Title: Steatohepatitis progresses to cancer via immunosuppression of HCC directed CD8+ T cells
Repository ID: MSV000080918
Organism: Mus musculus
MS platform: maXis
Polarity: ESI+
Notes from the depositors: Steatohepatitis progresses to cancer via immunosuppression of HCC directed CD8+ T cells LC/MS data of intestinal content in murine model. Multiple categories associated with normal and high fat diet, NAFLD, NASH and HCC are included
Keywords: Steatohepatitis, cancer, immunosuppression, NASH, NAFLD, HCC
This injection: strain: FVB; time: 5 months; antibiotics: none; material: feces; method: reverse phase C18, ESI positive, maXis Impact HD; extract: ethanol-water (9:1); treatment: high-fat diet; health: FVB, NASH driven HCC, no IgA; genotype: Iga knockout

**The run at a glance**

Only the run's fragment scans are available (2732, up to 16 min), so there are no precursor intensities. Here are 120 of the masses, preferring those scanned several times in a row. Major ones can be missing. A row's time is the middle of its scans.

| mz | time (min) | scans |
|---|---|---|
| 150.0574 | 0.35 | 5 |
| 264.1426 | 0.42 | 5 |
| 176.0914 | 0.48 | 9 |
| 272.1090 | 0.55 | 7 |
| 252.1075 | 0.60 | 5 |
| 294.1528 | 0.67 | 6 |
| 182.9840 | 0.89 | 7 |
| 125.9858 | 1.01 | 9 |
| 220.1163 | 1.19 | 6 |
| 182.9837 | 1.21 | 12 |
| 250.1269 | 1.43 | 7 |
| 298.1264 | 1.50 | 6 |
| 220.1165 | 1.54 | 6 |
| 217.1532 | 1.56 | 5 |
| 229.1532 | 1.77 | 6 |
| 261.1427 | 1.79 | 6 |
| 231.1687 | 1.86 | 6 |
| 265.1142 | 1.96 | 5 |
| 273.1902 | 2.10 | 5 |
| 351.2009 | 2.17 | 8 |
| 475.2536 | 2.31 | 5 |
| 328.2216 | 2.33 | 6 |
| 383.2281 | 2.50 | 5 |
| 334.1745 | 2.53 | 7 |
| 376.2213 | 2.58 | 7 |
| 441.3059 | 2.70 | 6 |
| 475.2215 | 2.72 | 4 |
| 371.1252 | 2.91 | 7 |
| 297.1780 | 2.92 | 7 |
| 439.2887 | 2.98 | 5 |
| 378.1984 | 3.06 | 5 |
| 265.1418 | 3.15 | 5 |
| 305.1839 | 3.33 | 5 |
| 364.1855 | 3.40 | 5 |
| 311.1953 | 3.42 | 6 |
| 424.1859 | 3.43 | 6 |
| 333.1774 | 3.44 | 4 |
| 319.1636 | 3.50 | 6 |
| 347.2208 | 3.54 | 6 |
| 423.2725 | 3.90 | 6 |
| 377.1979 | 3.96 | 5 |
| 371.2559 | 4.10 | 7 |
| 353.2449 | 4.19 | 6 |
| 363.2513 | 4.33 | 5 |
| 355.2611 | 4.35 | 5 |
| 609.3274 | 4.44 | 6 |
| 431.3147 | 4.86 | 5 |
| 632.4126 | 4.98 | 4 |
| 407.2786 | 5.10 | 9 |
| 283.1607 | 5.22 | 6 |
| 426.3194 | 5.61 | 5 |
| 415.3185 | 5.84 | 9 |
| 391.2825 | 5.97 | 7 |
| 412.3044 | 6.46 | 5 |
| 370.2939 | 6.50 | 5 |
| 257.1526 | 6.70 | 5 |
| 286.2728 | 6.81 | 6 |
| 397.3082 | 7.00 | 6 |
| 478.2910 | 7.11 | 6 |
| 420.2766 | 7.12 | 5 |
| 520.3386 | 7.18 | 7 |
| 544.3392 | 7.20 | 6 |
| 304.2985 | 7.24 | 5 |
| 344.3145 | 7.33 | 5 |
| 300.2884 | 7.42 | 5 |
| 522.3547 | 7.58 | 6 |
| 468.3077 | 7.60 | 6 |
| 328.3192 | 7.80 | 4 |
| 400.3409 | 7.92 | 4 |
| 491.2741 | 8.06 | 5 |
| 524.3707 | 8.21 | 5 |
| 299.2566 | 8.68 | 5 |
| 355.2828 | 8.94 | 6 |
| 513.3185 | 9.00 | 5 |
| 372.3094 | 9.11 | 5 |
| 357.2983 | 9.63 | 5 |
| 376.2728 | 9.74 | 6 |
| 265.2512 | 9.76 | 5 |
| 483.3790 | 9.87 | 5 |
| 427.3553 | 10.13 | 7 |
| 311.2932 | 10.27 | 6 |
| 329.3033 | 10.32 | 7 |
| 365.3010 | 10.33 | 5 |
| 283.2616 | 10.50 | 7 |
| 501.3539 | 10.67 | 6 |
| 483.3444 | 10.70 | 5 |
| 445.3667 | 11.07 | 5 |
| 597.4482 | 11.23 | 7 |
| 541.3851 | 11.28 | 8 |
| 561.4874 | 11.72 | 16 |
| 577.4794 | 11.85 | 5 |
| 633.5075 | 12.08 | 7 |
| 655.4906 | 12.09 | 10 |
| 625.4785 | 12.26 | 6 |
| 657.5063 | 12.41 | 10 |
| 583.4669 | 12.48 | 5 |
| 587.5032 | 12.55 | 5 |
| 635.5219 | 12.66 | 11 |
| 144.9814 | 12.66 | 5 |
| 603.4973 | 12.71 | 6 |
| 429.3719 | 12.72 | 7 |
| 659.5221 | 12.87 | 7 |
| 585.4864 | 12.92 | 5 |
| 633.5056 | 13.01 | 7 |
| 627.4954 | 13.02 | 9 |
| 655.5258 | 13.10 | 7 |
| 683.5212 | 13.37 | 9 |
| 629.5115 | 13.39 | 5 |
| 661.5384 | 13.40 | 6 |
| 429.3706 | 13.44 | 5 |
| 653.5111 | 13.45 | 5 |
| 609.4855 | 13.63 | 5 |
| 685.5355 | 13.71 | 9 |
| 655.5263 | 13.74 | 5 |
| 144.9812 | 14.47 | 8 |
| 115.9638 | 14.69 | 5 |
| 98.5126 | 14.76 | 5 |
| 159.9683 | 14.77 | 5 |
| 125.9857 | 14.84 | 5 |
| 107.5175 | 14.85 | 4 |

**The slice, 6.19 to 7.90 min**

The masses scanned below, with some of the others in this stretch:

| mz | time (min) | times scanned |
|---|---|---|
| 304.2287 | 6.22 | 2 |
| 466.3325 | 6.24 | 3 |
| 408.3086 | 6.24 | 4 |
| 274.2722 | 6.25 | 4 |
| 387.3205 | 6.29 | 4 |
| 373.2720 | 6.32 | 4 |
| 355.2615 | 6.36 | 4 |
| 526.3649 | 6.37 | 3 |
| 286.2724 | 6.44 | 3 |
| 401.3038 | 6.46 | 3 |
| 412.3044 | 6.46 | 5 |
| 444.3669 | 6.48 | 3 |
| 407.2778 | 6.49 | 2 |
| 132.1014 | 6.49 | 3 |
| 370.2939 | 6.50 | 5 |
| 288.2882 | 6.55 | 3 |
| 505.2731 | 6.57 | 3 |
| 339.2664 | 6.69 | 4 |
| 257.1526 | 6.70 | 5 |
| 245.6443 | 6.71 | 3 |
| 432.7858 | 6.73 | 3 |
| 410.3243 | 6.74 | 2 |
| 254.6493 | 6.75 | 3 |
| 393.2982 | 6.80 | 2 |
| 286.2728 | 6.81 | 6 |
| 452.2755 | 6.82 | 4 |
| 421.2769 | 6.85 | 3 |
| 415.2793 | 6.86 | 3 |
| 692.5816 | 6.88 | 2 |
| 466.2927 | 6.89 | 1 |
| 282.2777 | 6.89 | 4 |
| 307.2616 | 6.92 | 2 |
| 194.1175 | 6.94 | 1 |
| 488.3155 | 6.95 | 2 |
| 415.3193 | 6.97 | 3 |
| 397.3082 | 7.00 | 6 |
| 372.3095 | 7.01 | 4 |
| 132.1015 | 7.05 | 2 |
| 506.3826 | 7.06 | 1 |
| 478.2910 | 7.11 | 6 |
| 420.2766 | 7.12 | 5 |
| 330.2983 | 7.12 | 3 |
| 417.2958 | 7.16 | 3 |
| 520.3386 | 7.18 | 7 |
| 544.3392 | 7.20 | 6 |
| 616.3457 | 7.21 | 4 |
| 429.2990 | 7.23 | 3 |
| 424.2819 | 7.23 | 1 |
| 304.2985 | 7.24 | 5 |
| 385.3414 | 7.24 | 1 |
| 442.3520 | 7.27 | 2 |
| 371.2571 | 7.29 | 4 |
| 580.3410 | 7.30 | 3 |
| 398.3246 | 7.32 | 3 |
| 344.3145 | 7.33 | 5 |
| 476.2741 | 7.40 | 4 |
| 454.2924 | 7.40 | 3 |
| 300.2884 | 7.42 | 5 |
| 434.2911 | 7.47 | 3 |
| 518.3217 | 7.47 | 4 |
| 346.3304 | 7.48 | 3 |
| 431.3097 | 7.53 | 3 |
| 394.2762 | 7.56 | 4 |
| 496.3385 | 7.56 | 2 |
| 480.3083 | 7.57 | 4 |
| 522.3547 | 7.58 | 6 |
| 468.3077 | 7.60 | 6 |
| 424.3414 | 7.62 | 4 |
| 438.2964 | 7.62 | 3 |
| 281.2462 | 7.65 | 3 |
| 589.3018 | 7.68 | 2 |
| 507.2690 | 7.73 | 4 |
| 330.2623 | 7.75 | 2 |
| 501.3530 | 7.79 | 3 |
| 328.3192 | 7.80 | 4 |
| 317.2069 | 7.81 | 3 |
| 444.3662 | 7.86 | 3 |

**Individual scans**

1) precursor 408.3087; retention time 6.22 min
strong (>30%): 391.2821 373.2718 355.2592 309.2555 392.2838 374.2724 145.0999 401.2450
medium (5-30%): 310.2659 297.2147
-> The ion is C24H42NO4+.
Fragment ions: 145.0999 = C11H13+ | 309.2555 = C23H33+ | 355.2592 = C24H35O2+ (2 H2O + NH3 lost) | 373.2718 = C24H37O3+ (H2O + NH3 lost) | 391.2821 = C24H39O4+ (NH3 lost)

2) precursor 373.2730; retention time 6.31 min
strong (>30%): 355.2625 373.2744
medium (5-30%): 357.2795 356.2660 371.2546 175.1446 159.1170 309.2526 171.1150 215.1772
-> Best ion formula, uncertain: C24H37O3+. Likely class: Steroids and steroid derivatives.
Fragment ions: 159.1170 = C12H15+ | 171.1150 = C13H15+ | 215.1772 = C16H23+ | 309.2526 = C23H33+ (CH2O2 + H2O lost) | 355.2625 = C24H35O2+ (H2O lost) | 373.2744 = C24H37O3+ precursor

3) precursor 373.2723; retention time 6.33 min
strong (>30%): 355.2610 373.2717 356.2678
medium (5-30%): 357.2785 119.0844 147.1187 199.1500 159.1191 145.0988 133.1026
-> The ion is C24H37O3+. Likely class: Steroids and steroid derivatives.
Fragment ions: 119.0844 = C9H11+ | 145.0988 = C11H13+ | 355.2610 = C24H35O2+ (H2O lost) | 373.2717 = C24H37O3+ precursor

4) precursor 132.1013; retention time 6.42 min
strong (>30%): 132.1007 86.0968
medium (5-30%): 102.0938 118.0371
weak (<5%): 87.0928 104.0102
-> Ion C6H14NO2+, likely [M+H]+ of C6H13NO2; structure open. Likely class: Carboxylic acids and derivatives.
Fragment ions: 86.0968 = C5H12N+ (CH2O2 lost) | 132.1007 = C6H14NO2+ precursor

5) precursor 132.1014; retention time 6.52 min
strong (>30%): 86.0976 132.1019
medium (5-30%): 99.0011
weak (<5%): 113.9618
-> Ion C6H14NO2+, likely [M+H]+ of C6H13NO2; structure open.
Fragment ions: 86.0976 = C5H12N+ (CH2O2 lost) | 132.1019 = C6H14NO2+ precursor
Chance of each structure for C6H13NO2 [M+H]+: 2-(propylamino)propanoic acid, CCCNC(C)C(=O)O: 7% | Leucine, CC(C)CC(N)C(=O)O: 7% | something else: 86%

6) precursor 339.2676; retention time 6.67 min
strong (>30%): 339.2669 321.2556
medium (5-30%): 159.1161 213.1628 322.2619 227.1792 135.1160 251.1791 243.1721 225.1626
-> Best ion formula, uncertain: C24H35O+.
Fragment ions: 135.1160 = C10H15+ | 159.1161 = C12H15+ | 213.1628 = C16H21+ | 225.1626 = C17H21+ | 227.1792 = C17H23+ | 243.1721 = C17H23O+ (C7H12 lost) | 251.1791 = C19H23+ (C5H12O lost) | 321.2556 = C24H33+ (H2O lost) | 339.2669 = C24H35O+ precursor

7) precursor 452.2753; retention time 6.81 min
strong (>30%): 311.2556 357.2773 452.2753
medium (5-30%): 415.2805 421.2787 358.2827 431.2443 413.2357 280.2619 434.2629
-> [M+H]+ of LPE 16:1, C21H42NO7P (rule-based lipid annotation).
Fragment ions: 280.2619 = C18H34NO+ | 311.2556 = C19H35O3+ | 434.2629 = C21H41NO6P+ (H2O lost) | 452.2753 = C21H43NO7P+ precursor

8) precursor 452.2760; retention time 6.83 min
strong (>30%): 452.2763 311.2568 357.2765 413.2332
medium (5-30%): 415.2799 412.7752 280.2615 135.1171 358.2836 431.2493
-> [M+H]+ of LPE 16:1, C21H42NO7P (rule-based lipid annotation). Double-bond position and branching are not determined.
Fragment ions: 135.1171 = C10H15+ | 280.2615 = C18H34NO+ | 311.2568 = C19H35O3+ | 452.2763 = C21H43NO7P+ precursor

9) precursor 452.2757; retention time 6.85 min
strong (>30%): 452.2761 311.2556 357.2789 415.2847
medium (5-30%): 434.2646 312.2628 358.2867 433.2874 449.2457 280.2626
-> [M+H]+ of LPE 16:1, C21H42NO7P (rule-based lipid annotation).
Fragment ions: 280.2626 = C18H34NO+ | 311.2556 = C19H35O3+ | 434.2646 = C21H41NO6P+ (H2O lost) | 452.2761 = C21H43NO7P+ precursor

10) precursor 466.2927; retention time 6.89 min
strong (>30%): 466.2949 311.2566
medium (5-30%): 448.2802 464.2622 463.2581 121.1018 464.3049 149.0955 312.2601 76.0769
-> Tentatively the lipid LPE 17:1 (C22H44NO7P, [M+H]+). A better scan would help confirm this.
Fragment ions: 76.0769 = C3H10NO+ | 121.1018 = C9H13+ | 149.0955 = C10H13O+ | 311.2566 = C19H35O3+ | 448.2802 = C22H43NO6P+ (H2O lost) | 466.2949 = C22H45NO7P+ precursor

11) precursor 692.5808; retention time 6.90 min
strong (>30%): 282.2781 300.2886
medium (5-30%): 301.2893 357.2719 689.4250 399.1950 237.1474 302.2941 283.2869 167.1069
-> Best ion formula, uncertain: C42H78NO6+.
Fragment ions: 167.1069 = C10H15O2+ | 237.1474 = C14H21O3+ | 282.2781 = C18H36NO+ | 300.2886 = C18H38NO2+

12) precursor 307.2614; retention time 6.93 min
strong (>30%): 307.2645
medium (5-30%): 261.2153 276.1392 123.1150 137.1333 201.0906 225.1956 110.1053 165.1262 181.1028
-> Best ion formula, uncertain: C20H35O2+. Some main peaks are unassigned, so the spectrum may be mixed.

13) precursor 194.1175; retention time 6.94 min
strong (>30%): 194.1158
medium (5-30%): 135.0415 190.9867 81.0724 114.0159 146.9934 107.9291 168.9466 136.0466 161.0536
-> Best ion formula, uncertain: C11H16NO2+. A better scan would help confirm this.

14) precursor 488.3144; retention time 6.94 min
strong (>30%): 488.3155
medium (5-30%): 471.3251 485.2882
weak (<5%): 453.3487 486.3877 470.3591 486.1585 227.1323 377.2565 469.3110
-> Best ion formula, uncertain: C27H47NNaO3S+. Another ion of the same compound would help confirm this.

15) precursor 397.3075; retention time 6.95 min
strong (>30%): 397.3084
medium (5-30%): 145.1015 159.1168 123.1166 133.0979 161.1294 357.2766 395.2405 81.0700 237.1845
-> The ion is C27H41O2+. A better scan would help confirm this.
Fragment ions: 81.0700 = C6H9+ | 123.1166 = C9H15+ | 145.1015 = C11H13+ | 159.1168 = C12H15+ | 237.1845 = C15H25O2+ | 357.2766 = C24H37O2+ (C3H4 lost) | 397.3084 = C27H41O2+ precursor

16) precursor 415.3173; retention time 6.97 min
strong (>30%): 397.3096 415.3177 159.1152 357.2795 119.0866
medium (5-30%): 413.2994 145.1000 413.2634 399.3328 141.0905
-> Best ion formula, uncertain: C27H43O3+.
Fragment ions: 141.0905 = C8H13O2+ | 145.1000 = C11H13+ | 159.1152 = C12H15+ | 357.2795 = C24H37O2+ (C3H6O lost) | 397.3096 = C27H41O2+ (H2O lost) | 415.3177 = C27H43O3+ precursor

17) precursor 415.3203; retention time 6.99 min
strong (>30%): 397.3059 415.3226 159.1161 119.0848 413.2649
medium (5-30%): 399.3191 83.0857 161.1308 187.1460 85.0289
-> The ion is C27H43O3+.
Fragment ions: 83.0857 = C6H11+ | 85.0289 = C4H5O2+ | 119.0848 = C9H11+ | 159.1161 = C12H15+ | 161.1308 = C12H17+ | 187.1460 = C14H19+ | 397.3059 = C27H41O2+ (H2O lost) | 415.3226 = C27H43O3+ precursor

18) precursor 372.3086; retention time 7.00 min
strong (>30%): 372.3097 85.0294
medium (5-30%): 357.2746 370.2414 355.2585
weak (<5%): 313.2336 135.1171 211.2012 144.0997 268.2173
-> Best ion formula, uncertain: C21H42NO4+.
Fragment ions: 85.0294 = C4H5O2+ | 135.1171 = C10H15+ | 144.0997 = C7H14NO2+ | 313.2336 = C18H33O4+ (C3H9N lost) | 372.3097 = C21H42NO4+ precursor

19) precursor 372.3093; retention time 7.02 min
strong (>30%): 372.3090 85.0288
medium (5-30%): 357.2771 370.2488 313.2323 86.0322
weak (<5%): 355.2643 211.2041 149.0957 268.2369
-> The ion is C21H42NO4+. Likely class: Fatty Acyls.
Fragment ions: 85.0288 = C4H5O2+ | 149.0957 = C10H13O+ | 211.2041 = C14H27O+ | 313.2323 = C18H33O4+ (C3H9N lost) | 372.3090 = C21H42NO4+ precursor

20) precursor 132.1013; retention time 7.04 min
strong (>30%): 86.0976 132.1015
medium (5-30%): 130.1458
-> Ion C6H14NO2+, likely [M+H]+ of C6H13NO2; structure open. Likely class: Carboxylic acids and derivatives.
Fragment ions: 86.0976 = C5H12N+ (CH2O2 lost) | 132.1015 = C6H14NO2+ precursor
Chance of each structure for C6H13NO2 [M+H]+: Isoleucine, CCC(C)C(N)C(=O)O: 30% | Leucine, CC(C)CC(N)C(=O)O: 5% | something else: 65%

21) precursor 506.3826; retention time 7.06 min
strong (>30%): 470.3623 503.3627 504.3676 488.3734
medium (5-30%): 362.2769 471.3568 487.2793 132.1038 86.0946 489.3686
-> Best ion formula, uncertain: C30H52NO5+.

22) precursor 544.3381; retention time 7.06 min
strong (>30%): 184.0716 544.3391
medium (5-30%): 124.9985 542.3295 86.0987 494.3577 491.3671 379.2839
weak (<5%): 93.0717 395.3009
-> Ion C28H51NO7P+, likely [M+H]+ of C28H50NO7P; structure open. Likely class: Glycerophospholipids.
Fragment ions: 124.9985 = C2H6O4P+ | 184.0716 = C5H15NO4P+ | 379.2839 = C23H39O4+ | 544.3391 = C28H51NO7P+ precursor

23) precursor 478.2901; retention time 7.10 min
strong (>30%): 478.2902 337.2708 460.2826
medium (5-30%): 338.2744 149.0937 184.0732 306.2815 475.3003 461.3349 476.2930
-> The ion is C23H45NO7P+. Likely class: Glycerophospholipids.
Fragment ions: 149.0937 = C10H13O+ | 337.2708 = C21H37O3+ | 460.2826 = C23H43NO6P+ (H2O lost) | 478.2902 = C23H45NO7P+ precursor

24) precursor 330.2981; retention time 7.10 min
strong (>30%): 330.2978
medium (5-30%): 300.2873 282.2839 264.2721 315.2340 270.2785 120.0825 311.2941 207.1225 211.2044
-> Best ion formula, uncertain: C19H40NO3+.

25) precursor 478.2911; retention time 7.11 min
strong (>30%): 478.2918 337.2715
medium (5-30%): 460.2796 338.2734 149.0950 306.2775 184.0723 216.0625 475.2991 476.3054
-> The ion is C23H45NO7P+. Likely class: Glycerophospholipids.
Fragment ions: 149.0950 = C10H13O+ | 184.0723 = C5H15NO4P+ | 306.2775 = C20H36NO+ | 337.2715 = C21H37O3+ | 460.2796 = C23H43NO6P+ (H2O lost) | 478.2918 = C23H45NO7P+ precursor

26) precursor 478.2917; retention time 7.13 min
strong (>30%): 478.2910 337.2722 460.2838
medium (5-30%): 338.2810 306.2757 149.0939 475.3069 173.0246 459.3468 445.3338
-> LPE 18:2, C23H44NO7P, [M+H]+; lysophosphatidylethanolamine by its class-specific fragments.
Fragment ions: 149.0939 = C10H13O+ | 306.2757 = C20H36NO+ | 337.2722 = C21H37O3+ | 338.2810 = C17H41NO3P+ | 460.2838 = C23H43NO6P+ (H2O lost) | 478.2910 = C23H45NO7P+ precursor

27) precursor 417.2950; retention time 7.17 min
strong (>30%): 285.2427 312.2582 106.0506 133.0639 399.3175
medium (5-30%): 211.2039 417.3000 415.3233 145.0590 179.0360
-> Best ion formula, uncertain: C21H41N2O6+. A better scan would help confirm this.

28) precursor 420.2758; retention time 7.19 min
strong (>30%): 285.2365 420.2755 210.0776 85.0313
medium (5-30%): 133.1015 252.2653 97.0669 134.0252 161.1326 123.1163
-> Ion C21H42NO5S+, likely [M+H]+ of C21H41NO5S; structure open. A better scan would help confirm this.
Fragment ions: 123.1163 = C9H15+ | 133.1015 = C10H13+ | 134.0252 = C4H8NO2S+ | 161.1326 = C12H17+ | 210.0776 = C7H16NO4S+ | 252.2653 = C17H34N+ | 420.2755 = C21H42NO5S+ precursor
Chance of each structure for C21H41NO5S [M+H]+: CCCCCCCCCCCCCC(=O)OCC(O)CSCC(NC)C(=O)O (in silico): 11% | something else: 89%

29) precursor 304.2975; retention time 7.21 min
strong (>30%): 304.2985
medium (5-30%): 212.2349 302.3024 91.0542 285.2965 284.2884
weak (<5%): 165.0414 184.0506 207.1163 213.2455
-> Best ion formula, uncertain: C21H38N+.

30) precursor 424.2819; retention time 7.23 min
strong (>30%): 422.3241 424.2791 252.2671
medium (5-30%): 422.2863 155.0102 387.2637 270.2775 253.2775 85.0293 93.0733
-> Best ion formula, uncertain: C20H43NO6P+. A better scan would help confirm this.

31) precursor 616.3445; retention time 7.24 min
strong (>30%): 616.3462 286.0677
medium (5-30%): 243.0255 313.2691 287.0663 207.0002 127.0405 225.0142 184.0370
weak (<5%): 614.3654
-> Ion C27H55NO12P+, likely [M+H]+ of C27H54NO12P; structure open.
Fragment ions: 225.0142 = C6H10O7P+ | 313.2691 = C19H37O3+ | 616.3462 = C27H55NO12P+ precursor

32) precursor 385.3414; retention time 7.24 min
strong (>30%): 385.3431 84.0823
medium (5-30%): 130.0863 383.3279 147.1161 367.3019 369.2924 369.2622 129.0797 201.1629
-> Best ion formula, uncertain: C22H45N2O3+.

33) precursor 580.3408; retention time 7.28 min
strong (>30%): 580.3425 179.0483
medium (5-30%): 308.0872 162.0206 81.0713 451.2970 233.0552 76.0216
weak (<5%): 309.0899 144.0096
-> [M+H]+ of C30H49N3O6S; a weak lead is CC(C)=CCCC(C)=CCCC(C)=CCCC(C)=CCSCC(NC(=O)CCC(N)C(=O)O)C(=O)NCC(=O)O or something close to it. Likely class: Carboxylic acids and derivatives.
Fragment ions: 76.0216 = C2H6NS+ | 144.0096 = C5H6NO2S+ | 162.0206 = C5H8NO3S+ | 451.2970 = C25H43N2O3S+ | 580.3425 = C30H50N3O6S+ precursor

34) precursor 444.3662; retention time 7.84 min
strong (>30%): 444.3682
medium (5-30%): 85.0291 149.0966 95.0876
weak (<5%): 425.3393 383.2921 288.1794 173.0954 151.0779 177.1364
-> Tentatively the lipid CAR 18:0;O (C25H49NO5, [M+H]+). A better scan would help confirm this.
Fragment ions: 85.0291 = C4H5O2+ | 149.0966 = C10H13O+ | 173.0954 = C12H13O+ | 288.1794 = C14H26NO5+ | 444.3682 = C25H50NO5+ precursor

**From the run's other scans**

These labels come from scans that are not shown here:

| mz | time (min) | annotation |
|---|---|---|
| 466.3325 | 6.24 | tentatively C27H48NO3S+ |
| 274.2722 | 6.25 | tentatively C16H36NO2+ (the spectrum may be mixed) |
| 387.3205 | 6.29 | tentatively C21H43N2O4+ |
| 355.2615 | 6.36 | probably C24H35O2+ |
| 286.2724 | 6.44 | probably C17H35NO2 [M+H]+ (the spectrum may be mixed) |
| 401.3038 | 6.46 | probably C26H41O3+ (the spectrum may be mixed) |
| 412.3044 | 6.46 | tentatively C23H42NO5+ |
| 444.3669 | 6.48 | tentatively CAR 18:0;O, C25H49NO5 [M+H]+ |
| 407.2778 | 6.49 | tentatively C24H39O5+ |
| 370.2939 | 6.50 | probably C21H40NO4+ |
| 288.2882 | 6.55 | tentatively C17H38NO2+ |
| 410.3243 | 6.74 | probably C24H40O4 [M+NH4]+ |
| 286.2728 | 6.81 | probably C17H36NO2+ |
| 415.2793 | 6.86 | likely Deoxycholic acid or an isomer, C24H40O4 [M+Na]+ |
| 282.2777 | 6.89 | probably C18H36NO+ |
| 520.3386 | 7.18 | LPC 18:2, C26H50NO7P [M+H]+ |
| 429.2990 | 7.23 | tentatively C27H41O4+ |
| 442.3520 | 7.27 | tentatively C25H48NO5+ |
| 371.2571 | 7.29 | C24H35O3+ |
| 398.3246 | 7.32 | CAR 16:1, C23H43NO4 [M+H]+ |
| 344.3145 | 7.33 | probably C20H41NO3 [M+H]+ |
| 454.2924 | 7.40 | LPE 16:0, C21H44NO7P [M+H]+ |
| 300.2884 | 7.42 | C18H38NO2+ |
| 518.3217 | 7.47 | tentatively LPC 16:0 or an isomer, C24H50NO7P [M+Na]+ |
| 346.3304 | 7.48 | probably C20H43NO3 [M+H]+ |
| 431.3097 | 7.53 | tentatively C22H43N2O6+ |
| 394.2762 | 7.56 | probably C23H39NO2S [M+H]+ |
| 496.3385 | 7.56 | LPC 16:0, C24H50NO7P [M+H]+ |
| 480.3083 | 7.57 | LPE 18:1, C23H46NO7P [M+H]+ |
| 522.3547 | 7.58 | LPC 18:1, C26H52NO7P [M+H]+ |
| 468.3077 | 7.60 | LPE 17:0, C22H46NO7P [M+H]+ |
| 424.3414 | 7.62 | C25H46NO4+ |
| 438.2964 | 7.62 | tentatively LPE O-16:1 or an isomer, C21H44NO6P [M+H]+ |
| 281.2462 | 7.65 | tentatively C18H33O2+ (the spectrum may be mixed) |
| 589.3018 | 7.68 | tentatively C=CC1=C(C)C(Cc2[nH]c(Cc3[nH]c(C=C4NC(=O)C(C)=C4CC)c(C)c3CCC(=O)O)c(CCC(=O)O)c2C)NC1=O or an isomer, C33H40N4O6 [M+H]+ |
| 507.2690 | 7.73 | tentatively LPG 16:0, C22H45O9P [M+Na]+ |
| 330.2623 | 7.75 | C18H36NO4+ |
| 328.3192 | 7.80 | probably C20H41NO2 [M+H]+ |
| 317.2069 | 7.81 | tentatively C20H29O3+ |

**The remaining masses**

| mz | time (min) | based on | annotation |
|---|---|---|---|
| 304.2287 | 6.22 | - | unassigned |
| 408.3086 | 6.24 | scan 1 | C24H42NO4+ |
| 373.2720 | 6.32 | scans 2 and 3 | tentatively C24H37O3+ |
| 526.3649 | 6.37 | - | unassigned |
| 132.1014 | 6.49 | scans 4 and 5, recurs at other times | probably C6H13NO2 [M+H]+ (perhaps background, or a peak's tail) |
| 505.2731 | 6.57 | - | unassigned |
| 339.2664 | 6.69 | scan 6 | tentatively C24H35O+ |
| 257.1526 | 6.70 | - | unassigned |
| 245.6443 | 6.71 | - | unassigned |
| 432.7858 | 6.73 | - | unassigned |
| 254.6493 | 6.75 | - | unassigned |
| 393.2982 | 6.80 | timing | probably [M+H]+ of the molecule that gives 415.2793 (likely Deoxycholic acid or an isomer) |
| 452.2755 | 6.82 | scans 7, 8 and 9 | LPE 16:1, C21H42NO7P [M+H]+ |
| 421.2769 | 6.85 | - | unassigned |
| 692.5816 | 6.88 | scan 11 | tentatively C42H78NO6+ |
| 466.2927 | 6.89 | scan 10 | tentatively LPE 17:1, C22H44NO7P [M+H]+ |
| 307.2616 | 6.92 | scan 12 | tentatively C20H35O2+ (the spectrum may be mixed) |
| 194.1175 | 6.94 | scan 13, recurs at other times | tentatively C11H16NO2+ (perhaps background, or a peak's tail) |
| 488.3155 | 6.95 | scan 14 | tentatively C27H47NNaO3S+ |
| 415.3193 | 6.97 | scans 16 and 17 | tentatively C27H43O3+ |
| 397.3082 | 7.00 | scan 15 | probably C27H41O2+ |
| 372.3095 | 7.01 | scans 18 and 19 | tentatively C21H42NO4+ |
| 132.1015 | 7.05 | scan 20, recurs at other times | probably C6H13NO2 [M+H]+ (perhaps background, or a peak's tail) |
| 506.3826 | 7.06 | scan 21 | tentatively C30H52NO5+ |
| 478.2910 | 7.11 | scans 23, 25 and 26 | LPE 18:2, C23H44NO7P [M+H]+ |
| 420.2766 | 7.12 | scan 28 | probably C21H41NO5S [M+H]+ |
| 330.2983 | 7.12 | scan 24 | tentatively C19H40NO3+ |
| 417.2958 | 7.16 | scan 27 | tentatively C21H41N2O6+ |
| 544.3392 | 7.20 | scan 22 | probably C28H50NO7P [M+H]+ |
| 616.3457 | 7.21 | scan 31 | probably C27H54NO12P [M+H]+ |
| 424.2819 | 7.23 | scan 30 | tentatively C20H43NO6P+ |
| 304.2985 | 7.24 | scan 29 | tentatively C21H38N+ |
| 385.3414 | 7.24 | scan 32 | tentatively C22H45N2O3+ |
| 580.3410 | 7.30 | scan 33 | tentatively CC(C)=CCCC(C)=CCCC(C)=CCCC(C)=CCSCC(NC(=O)CCC(N)C(=O)O)C(=O)NCC(=O)O or an isomer, C30H49N3O6S [M+H]+ |
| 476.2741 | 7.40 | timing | probably [M+Na]+ of the molecule that gives 454.2924 (LPE 16:0) |
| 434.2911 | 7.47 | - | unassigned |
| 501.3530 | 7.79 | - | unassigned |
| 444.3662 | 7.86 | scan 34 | tentatively CAR 18:0;O, C25H49NO5 [M+H]+ |

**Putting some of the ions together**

- At 6.86 min, 2 masses probably come from one molecule, likely Deoxycholic acid or an isomer (C24H40O4): 415.2793 [M+Na]+ and 393.2982 [M+H]+.
- At 7.40 min, 2 masses probably come from one molecule, LPE 16:0 (C21H44NO7P): 454.2924 [M+H]+ and 476.2741 [M+Na]+.